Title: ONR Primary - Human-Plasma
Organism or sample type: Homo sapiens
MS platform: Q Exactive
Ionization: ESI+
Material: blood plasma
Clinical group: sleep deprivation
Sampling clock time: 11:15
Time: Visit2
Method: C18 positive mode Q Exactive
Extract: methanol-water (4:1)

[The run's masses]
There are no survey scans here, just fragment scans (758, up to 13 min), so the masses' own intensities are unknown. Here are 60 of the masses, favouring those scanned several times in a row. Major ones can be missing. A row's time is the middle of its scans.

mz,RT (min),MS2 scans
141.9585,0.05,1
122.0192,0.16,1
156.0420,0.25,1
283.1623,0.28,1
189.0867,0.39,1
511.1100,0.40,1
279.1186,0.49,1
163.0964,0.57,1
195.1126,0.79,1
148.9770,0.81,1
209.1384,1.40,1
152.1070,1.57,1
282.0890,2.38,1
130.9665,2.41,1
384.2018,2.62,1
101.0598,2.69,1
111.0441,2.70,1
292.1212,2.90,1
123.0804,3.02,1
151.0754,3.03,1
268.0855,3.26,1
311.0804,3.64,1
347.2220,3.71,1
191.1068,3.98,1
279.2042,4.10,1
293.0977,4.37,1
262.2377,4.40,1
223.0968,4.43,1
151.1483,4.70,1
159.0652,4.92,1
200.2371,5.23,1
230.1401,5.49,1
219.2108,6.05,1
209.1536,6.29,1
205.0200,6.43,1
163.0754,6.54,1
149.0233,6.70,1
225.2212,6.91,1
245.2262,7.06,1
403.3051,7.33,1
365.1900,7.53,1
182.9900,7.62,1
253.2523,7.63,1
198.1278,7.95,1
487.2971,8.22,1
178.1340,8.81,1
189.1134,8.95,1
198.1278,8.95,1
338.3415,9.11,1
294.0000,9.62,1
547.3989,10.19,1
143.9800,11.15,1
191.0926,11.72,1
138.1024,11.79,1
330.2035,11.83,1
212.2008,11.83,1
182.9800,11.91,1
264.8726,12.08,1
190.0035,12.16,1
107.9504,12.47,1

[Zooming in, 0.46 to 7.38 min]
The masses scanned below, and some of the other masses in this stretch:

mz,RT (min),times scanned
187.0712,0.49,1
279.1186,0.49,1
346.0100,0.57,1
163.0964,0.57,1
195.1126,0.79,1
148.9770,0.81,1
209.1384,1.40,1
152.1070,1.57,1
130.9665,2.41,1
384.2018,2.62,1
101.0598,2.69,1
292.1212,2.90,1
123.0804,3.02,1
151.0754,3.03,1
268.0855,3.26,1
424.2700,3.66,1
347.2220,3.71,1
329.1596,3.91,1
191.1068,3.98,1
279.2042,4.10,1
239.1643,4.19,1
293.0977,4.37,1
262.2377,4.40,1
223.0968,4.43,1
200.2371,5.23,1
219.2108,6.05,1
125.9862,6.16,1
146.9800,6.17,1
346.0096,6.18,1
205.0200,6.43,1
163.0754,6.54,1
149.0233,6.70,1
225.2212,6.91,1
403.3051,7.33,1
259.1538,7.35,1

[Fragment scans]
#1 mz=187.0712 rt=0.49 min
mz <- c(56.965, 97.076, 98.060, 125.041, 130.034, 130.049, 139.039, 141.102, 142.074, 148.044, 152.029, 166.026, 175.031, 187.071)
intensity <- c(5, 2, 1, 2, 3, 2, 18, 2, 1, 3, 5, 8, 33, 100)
Ion formula probably C7H11N2O4+. Another ion of the same compound would help confirm this.

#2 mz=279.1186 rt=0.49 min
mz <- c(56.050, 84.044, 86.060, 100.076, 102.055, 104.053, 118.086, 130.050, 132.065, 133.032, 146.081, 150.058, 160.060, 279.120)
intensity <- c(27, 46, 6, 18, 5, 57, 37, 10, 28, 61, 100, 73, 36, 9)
Tentatively Hydroxyethylethylenediaminetriacetic acid, O=C(O)CN(CCO)CCN(CC(=O)O)CC(=O)O (C10H18N2O7, [M+H]+).
Structure candidates for C10H18N2O7 [M+H]+, most likely first: Hydroxyethylethylenediaminetriacetic acid, O=C(O)CN(CCO)CCN(CC(=O)O)CC(=O)O (0.57); O=CC(O)N(CCN(CCO)CC(=O)O)CC(=O)O (0.06); other (0.37)
Peaks: 56.050 = C3H6N+; 84.044 = C4H6NO+; 86.060 = C4H8NO+; 100.076 = C5H10NO+; 102.055 = C4H8NO2+; 118.086 = C5H12NO2+; 130.050 = C5H8NO3+; 132.065 = C5H10NO3+; 146.081 = C6H12NO3+; 160.060 = C6H10NO4+; 279.120 = C10H19N2O7+ precursor

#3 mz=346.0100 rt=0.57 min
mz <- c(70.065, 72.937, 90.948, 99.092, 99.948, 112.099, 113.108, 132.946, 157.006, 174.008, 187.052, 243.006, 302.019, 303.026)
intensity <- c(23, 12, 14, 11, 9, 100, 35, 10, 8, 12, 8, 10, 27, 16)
Probably not a sample metabolite as such: iron adduct ion, FeC10H14N2O8+.

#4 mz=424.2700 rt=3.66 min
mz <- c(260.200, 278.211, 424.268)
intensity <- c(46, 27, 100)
The ion is C23H38NO6+.
Peaks: 260.200 = C17H26NO+; 278.211 = C17H28NO2+; 424.268 = C23H38NO6+ precursor

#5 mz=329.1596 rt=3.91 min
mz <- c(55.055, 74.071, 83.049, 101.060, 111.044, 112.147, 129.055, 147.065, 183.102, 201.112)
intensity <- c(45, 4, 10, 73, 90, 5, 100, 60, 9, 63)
The ion is C16H25O7+.
Structure candidates for C16H26O8 [M+H-H2O]+, most likely first: 6-[4-(5-carboxypentanoyloxy)butoxy]-6-oxohexanoic acid, O=C(O)CCCCC(=O)OCCCCOC(=O)CCCCC(=O)O (0.31); 6-[3-(5-carboxypentanoyloxy)butoxy]-6-oxohexanoic acid, CC(CCOC(=O)CCCCC(=O)O)OC(=O)CCCCC(=O)O (0.12); CC(COC(=O)CCCCC(=O)O)COC(=O)CCCCC(=O)O (0.12); other (0.45)
Peaks: 55.055 = C4H7+; 83.049 = C5H7O+; 101.060 = C5H9O2+; 111.044 = C6H7O2+; 129.055 = C6H9O3+; 147.065 = C6H11O4+; 183.102 = C10H15O3+; 201.112 = C10H17O4+

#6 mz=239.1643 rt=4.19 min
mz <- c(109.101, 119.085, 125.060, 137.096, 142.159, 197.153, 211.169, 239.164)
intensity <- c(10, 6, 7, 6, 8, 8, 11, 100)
The ion is C14H23O3+.
Peaks: 109.101 = C8H13+; 119.085 = C9H11+; 125.060 = C7H9O2+; 137.096 = C9H13O+; 197.153 = C12H21O2+ loss of C2H2O; 211.169 = C13H23O2+ loss of CO; 239.164 = C14H23O3+ precursor

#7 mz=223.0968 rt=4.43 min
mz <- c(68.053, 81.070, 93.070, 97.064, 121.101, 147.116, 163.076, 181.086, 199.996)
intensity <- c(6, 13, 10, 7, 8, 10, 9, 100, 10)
C12H15O4+; most likely C12H14O4 as [M+H]+. No structure assigned.
Peaks: 81.070 = C6H9+; 93.070 = C7H9+; 97.064 = C6H9O+; 121.101 = C9H13+; 163.076 = C10H11O2+ loss of C2H4O2; 181.086 = C10H13O3+ loss of C2H2O

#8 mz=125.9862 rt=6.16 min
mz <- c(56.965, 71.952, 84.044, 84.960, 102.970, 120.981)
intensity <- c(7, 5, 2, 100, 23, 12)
Probably not a sample metabolite as such: calcium adduct ion, CaC3H4NO2+.

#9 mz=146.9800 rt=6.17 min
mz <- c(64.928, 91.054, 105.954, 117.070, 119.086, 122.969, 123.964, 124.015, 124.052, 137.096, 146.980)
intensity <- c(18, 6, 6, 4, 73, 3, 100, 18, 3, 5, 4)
Reads as inorganic or metal-containing ion. A better scan would help confirm this.

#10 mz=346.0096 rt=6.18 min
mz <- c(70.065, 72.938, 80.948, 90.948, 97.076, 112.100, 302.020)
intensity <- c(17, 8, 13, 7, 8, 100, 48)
Mass differences fit CO2 to 302.020. Fragments with one fitting formula: 97.076 C5H9N2+, 70.065 C4H8N+.

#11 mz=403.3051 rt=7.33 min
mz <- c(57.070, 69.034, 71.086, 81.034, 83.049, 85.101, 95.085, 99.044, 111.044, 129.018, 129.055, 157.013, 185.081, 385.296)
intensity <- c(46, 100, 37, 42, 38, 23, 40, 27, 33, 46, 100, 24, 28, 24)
The ion is C22H43O6+.
Peaks: 57.070 = C4H9+; 69.034 = C4H5O+; 71.086 = C5H11+; 81.034 = C5H5O+; 83.049 = C5H7O+; 85.101 = C6H13+; 95.085 = C7H11+; 99.044 = C5H7O2+; 111.044 = C6H7O2+; 129.018 = C5H5O4+; 129.055 = C6H9O3+; 185.081 = C9H13O4+; 385.296 = C22H41O5+ loss of H2O

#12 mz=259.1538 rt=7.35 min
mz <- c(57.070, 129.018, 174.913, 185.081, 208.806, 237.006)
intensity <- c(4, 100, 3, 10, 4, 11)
C13H23O5+; most likely C13H22O5 as [M+H]+. No structure assigned. Likely class: Keto acids and derivatives.
Structure candidates for C13H22O5 [M+H]+, most likely first: bis(2-methylpropyl) 3-oxopentanedioate, CC(C)COC(=O)CC(=O)CC(=O)OCC(C)C (0.13); dibutyl 3-oxopentanedioate, CCCCOC(=O)CC(=O)CC(=O)OCCCC (0.08); dibutyl 2-acetylpropanedioate, CCCCOC(=O)C(C(C)=O)C(=O)OCCCC (0.06); bis(2-methylpropyl) 2-acetylpropanedioate, CC(=O)C(C(=O)OCC(C)C)C(=O)OCC(C)C (0.05); other (0.68)
Peaks: 57.070 = C4H9+; 129.018 = C5H5O4+; 185.081 = C9H13O4+ loss of C4H10O

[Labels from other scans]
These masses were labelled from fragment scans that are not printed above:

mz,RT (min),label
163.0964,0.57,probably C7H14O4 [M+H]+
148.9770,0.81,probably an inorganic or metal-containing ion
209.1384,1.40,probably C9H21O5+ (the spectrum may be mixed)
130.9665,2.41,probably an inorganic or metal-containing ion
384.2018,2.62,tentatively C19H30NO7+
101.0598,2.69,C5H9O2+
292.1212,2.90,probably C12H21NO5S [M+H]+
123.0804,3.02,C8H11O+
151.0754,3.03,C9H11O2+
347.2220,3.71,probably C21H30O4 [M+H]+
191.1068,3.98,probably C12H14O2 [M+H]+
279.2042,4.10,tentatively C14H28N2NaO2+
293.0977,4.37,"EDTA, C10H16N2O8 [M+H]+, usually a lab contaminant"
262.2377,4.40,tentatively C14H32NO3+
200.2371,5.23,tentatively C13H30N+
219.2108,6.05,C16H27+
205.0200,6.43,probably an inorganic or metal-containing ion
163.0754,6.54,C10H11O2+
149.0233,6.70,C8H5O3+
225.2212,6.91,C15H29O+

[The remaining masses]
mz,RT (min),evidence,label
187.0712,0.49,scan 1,tentatively C7H11N2O4+
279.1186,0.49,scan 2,"tentatively Hydroxyethylethylenediaminetriacetic acid, C10H18N2O7 [M+H]+, usually a lab contaminant"
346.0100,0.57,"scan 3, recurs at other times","probably an iron adduct ion (perhaps background, or a peak's tail)"
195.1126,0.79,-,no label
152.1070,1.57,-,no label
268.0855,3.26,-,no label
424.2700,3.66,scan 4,C23H38NO6+
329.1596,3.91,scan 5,C16H25O7+
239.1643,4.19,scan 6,C14H23O3+
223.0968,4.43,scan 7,probably C12H14O4 [M+H]+
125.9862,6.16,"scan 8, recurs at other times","probably a calcium adduct ion (perhaps background, or a peak's tail)"
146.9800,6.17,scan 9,probably an inorganic or metal-containing ion
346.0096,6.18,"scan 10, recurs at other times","no label (perhaps background, or a peak's tail)"
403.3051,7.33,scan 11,C22H43O6+
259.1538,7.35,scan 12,probably C13H22O5 [M+H]+